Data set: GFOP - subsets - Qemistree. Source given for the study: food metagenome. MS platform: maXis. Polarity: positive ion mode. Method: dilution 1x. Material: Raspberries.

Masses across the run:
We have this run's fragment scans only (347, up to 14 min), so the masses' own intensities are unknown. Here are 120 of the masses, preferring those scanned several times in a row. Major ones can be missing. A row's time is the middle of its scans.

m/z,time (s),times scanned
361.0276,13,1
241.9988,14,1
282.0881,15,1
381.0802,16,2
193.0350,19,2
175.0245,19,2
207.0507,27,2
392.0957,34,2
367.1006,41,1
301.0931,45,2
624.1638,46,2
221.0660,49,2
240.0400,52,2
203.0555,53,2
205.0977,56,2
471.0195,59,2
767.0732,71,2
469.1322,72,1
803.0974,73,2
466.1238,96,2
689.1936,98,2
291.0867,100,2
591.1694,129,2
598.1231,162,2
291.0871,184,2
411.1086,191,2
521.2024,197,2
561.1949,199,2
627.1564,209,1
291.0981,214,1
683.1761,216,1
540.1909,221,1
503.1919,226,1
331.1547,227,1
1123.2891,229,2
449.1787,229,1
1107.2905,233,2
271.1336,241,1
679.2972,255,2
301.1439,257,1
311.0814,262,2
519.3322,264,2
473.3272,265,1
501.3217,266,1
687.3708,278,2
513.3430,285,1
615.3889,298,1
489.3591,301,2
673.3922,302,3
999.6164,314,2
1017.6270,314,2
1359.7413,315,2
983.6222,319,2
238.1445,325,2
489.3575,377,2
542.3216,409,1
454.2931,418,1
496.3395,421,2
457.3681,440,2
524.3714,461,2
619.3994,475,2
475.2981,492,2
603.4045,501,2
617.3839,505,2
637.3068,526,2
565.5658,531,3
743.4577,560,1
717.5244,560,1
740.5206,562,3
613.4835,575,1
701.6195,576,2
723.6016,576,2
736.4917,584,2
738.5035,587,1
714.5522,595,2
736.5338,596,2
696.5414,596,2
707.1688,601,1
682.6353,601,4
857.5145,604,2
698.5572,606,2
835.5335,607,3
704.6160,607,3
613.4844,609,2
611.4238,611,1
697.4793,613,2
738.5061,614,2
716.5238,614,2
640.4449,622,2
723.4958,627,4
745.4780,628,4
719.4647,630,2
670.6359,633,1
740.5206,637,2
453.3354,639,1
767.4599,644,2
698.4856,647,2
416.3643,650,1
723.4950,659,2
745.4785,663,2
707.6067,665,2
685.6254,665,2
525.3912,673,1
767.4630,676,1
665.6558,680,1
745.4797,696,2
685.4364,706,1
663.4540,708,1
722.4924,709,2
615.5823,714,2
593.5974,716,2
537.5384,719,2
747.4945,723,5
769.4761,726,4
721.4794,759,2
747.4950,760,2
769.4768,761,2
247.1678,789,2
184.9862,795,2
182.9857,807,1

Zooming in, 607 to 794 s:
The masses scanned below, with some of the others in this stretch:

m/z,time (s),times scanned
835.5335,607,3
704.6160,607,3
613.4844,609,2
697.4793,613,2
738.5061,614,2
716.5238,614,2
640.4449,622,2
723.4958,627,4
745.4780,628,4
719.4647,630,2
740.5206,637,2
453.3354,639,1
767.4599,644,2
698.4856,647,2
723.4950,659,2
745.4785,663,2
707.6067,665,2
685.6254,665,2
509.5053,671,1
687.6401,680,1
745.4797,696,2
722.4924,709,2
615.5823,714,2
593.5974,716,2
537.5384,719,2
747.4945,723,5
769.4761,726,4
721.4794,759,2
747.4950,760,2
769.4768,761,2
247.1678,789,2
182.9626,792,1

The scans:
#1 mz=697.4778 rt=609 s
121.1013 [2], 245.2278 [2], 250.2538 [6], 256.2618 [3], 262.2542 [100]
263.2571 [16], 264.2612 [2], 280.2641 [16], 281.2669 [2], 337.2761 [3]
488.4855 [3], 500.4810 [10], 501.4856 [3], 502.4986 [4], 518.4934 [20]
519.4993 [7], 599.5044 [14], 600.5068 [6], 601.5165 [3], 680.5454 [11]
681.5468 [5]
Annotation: Best ion formula, uncertain: C39H70O8P+. This scan alone may not settle the call. Much of the strong signal is not assigned to this ion.

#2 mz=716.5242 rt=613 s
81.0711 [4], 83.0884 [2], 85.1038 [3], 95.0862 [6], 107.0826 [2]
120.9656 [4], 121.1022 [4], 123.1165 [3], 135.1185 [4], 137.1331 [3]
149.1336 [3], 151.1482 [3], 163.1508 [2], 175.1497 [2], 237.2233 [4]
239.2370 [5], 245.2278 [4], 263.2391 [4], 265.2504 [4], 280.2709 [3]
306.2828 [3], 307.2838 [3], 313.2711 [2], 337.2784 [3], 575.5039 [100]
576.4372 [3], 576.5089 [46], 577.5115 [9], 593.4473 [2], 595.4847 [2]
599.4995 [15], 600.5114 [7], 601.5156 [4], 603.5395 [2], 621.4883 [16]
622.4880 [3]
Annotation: Level 3: PE 34:2 | C39H74NO8P | [M+H]+.
Assigned peaks: m/z 621.4883 C34H70O7P+ (C5H5NO lost) | m/z 600.5114 C35H71NO4P+ (C4H4O4 lost) | m/z 575.5039 C37H67O4+ (C2H8NO4P lost) | m/z 239.2370 C16H31O+ | m/z 121.1022 C9H13+ | m/z 95.0862 C7H11+

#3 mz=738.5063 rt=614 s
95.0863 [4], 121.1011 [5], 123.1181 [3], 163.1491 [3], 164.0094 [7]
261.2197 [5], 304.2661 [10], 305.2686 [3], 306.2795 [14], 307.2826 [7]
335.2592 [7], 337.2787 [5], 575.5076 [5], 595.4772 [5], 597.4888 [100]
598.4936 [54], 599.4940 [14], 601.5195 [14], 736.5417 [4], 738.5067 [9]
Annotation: Elutes with scan 2, and the two masses fit one molecule, C39H74NO8P, as [M+H]+ there and [M+Na]+ here. Without that clue: PE 36:5, C41H72NO8P, [M+H]+; phosphatidylethanolamine by its class-specific fragments.
Assigned peaks: m/z 738.5067 C41H73NO8P+ (precursor) | m/z 601.5195 C39H69O4+ (C2H4NO4P lost) | m/z 595.4772 C39H63O4+ | m/z 575.5076 C37H67O4+ (C4H6NO4P lost) | m/z 335.2592 C21H35O3+ | m/z 306.2795 C20H36NO+ | m/z 304.2661 C20H34NO+ | m/z 121.1011 C9H13+

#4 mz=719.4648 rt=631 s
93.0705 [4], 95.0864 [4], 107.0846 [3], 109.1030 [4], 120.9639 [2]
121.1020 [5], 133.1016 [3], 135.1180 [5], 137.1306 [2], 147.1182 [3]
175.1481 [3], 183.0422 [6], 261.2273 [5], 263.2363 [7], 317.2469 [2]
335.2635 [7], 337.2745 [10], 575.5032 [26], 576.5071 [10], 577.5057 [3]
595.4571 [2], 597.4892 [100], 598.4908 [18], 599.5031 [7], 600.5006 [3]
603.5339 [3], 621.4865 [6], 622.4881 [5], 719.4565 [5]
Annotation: Best ion formula, uncertain: C39H69NaO8P+. (p = 0.68).
Assigned peaks: m/z 621.4865 C39H66NaO4+ (H3PO4 lost) | m/z 599.5031 C37H68NaO4+ (C2HO4P lost) | m/z 597.4892 C37H66NaO4+ (C2H3O4P lost) | m/z 263.2363 C16H32NaO+ | m/z 135.1180 C10H15+ | m/z 121.1020 C9H13+ | m/z 95.0864 C7H11+ | m/z 93.0705 C7H9+

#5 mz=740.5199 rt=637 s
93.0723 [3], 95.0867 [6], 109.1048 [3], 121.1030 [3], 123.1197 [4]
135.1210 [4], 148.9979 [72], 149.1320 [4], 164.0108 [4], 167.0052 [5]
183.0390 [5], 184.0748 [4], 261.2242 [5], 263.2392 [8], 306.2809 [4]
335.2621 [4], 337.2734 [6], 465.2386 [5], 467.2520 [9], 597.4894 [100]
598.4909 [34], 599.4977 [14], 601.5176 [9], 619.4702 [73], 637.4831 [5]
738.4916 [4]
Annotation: Best ion formula, uncertain: C41H75NO8P+. (p = 0.88). Likely class: Glycerophospholipids.
Assigned peaks: m/z 619.4702 C34H68O7P+ (C7H7NO lost) | m/z 337.2734 C21H37O3+ | m/z 306.2809 C20H36NO+ | m/z 263.2392 C18H31O+ | m/z 184.0748 C5H15NO4P+ | m/z 95.0867 C7H11+

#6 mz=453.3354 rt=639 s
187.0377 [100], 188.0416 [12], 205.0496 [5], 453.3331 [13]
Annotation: Best ion formula, uncertain: C28H46NaO3+. (p = 0.58).
Assigned peaks: m/z 453.3331 C28H46NaO3+ (precursor) | m/z 187.0377 C9H8NaO3+
Possible structures for C28H46O3 [M+Na]+ (probability): 11% Cc1c(O)cc2c(c1C=O)OC(C)(CCCC(C)CCCC(C)CCCC(C)C)CC2 | 10% Cc1cc(O)c(C=O)c2c1OC(C)(CCCC(C)CCCC(C)CCCC(C)C)CC2 | 6% CC(=O)c1c(O)ccc2c1OC(C)(CCCC(C)CCCC(C)CCCC(C)C)CC2 | 4% CC(=O)c1cc2c(cc1O)OC(C)(CCCC(C)CCCC(C)CCCC(C)C)CC2 | 69% none of these

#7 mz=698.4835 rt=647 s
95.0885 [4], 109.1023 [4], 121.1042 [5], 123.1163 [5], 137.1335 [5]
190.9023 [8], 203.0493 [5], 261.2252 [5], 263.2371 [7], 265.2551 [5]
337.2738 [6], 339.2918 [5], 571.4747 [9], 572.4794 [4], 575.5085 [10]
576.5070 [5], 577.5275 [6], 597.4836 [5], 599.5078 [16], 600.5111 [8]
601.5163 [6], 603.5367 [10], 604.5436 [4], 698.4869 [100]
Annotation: Best ion formula, uncertain: C37H71NaO8P+. The selected precursor is its M+1 isotope peak.

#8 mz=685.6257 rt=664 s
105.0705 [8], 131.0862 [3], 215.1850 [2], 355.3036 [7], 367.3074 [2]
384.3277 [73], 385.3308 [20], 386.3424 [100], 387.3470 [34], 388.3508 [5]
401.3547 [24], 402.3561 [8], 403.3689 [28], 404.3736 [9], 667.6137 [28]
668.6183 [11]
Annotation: Best ion formula, uncertain: C44H81N2O3+. (p = 0.59).
Assigned peaks: m/z 667.6137 C44H79N2O2+ (H2O lost) | m/z 403.3689 C26H47N2O+ | m/z 401.3547 C26H45N2O+ | m/z 386.3424 C26H44NO+ | m/z 384.3277 C26H42NO+ | m/z 105.0705 C8H9+
Possible structures for C44H80N2O3 [M+H]+ (probability): 26% CCCCCCCCCCCCCCCCCC(=O)NCc1cccc(CNC(=O)CCCCCCCCCCC(O)CCCCCC)c1 | 74% none of these

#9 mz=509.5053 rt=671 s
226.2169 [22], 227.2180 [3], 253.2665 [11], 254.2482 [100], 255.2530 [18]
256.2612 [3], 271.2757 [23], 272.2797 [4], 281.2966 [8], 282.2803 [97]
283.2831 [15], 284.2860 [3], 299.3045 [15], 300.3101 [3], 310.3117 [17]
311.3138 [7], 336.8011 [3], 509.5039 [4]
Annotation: [M+H]+ of C32H64N2O2; a weak lead is N-[2-(tetradecanoylamino)ethyl]hexadecanamide, CCCCCCCCCCCCCCCC(=O)NCCNC(=O)CCCCCCCCCCCCC or something close to it. (p = 0.50).
Assigned peaks: m/z 509.5039 C32H65N2O2+ (precursor) | m/z 310.3117 C20H40NO+ (C12H25NO lost) | m/z 282.2803 C18H36NO+ | m/z 281.2966 C18H37N2+ | m/z 271.2757 C16H35N2O+ | m/z 254.2482 C16H32NO+ | m/z 226.2169 C14H28NO+

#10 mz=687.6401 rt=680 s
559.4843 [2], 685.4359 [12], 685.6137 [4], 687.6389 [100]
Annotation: Composition C42H84N2NaO3+; not identified further. Another ion of the same compound would help confirm this.

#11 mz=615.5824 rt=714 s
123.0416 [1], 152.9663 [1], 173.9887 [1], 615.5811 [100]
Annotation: Composition C38H76N2NaO2+; not identified further. Another ion of the same compound would help confirm this.

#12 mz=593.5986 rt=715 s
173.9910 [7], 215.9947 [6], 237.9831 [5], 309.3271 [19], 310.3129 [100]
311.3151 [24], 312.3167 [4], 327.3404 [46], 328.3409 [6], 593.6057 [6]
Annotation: Best ion formula, uncertain: C38H77N2O2+. This spectrum alone may not be enough to confirm it. (p = 0.77).
Assigned peaks: m/z 593.6057 C38H77N2O2+ (precursor) | m/z 310.3129 C20H40NO+ | m/z 309.3271 C20H41N2+
Possible structures for C38H76N2O2 [M+H]+ (probability): 52% CCCCCCCCCCCCCCCCCC(=O)NCCNC(=O)CCCCCCCCCCCCCCCCC | 3% N-(2-aminoethyl)-N-octadecanoyloctadecanamide, CCCCCCCCCCCCCCCCCC(=O)N(CCN)C(=O)CCCCCCCCCCCCCCCCC | 45% none of these

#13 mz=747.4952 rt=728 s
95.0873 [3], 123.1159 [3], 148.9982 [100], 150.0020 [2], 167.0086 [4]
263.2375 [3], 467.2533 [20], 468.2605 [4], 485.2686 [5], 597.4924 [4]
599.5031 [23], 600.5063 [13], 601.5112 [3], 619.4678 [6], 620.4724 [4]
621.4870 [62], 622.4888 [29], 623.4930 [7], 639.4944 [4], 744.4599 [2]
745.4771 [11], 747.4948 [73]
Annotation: [M+Na]+ of C41H73O8P; a weak lead is CCCCCC=CCC=CCCCCCCCC(=O)OCC(COP(=O)(O)OCC)OC(=O)CCCCCCCC=CCC=CCCCCC or something close to it. (p = 0.52).
Assigned peaks: m/z 747.4948 C41H73NaO8P+ (precursor) | m/z 597.4924 C39H65O4+ | m/z 467.2533 C23H41NaO6P+ | m/z 167.0086 C2H9NaO5P+ | m/z 148.9982 C2H7NaO4P+

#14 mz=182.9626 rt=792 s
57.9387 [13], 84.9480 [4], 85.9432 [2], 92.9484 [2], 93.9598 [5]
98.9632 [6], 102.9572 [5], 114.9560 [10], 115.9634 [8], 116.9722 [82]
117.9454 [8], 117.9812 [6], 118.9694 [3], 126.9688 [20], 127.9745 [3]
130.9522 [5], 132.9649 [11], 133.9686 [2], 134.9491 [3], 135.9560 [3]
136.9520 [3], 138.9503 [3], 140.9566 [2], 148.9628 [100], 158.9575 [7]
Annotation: Reads as inorganic or metal-containing ion. (p = 0.80)

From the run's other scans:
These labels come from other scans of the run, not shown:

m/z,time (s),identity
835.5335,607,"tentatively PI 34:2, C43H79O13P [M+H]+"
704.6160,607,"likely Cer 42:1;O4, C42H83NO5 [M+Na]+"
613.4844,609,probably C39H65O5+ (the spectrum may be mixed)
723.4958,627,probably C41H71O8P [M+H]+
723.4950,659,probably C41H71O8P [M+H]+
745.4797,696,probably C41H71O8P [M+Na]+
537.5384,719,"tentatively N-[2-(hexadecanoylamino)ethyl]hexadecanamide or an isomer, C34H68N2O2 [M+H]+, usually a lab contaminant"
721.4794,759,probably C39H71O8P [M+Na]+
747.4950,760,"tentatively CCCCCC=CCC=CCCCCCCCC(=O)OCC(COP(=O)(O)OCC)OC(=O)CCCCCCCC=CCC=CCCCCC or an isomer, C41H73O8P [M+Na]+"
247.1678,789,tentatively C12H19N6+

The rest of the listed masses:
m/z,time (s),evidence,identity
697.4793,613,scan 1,tentatively C39H70O8P+ (the spectrum may be mixed)
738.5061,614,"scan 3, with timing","PE 36:5, C41H72NO8P [M+H]+, though it may just be [M+Na]+ of the molecule that gives 716.5238 (PE 34:2)"
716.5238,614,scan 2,"PE 34:2, C39H74NO8P [M+H]+"
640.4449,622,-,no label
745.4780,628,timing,probably [M+Na]+ of the molecule that gives 723.4958 (C41H71O8P)
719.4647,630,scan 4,tentatively C39H69NaO8P+
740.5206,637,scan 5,tentatively C41H75NO8P+
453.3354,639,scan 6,tentatively C28H46NaO3+
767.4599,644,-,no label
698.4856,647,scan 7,perhaps an isotope peak of C37H71NaO8P+
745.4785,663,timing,probably [M+Na]+ of the molecule that gives 723.4950 (C41H71O8P)
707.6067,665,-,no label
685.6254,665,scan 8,tentatively C44H81N2O3+
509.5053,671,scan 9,"tentatively N-[2-(tetradecanoylamino)ethyl]hexadecanamide or an isomer, C32H64N2O2 [M+H]+, usually a lab contaminant"
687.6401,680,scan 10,probably C42H84N2NaO3+
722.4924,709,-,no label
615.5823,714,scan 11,probably C38H76N2NaO2+
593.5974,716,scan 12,tentatively C38H77N2O2+
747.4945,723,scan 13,"tentatively CCCCCC=CCC=CCCCCCCCC(=O)OCC(COP(=O)(O)OCC)OC(=O)CCCCCCCC=CCC=CCCCCC or an isomer, C41H73O8P [M+Na]+"
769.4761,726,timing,probably [M+2Na-H]+ of the molecule that gives 747.4945 (C41H73O8P)
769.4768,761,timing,probably [M+2Na-H]+ of the molecule that gives 747.4950 (C41H73O8P)
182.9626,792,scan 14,probably an inorganic or metal-containing ion

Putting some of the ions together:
- At 627 s, 2 masses probably come from one molecule, C41H71O8P: 723.4958 [M+H]+ and 745.4780 [M+Na]+.
- At 659 s, 2 masses probably come from one molecule, C41H71O8P: 723.4950 [M+H]+ and 745.4785 [M+Na]+.
- At 723 s, 2 masses probably come from one molecule, tentatively CCCCCC=CCC=CCCCCCCCC(=O)OCC(COP(=O)(O)OCC)OC(=O)CCCCCCCC=CCC=CCCCCC or an isomer (C41H73O8P): 747.4945 [M+Na]+ and 769.4761 [M+2Na-H]+.
- At 760 s, 2 masses probably come from one molecule, tentatively CCCCCC=CCC=CCCCCCCCC(=O)OCC(COP(=O)(O)OCC)OC(=O)CCCCCCCC=CCC=CCCCCC or an isomer (C41H73O8P): 747.4950 [M+Na]+ and 769.4768 [M+2Na-H]+.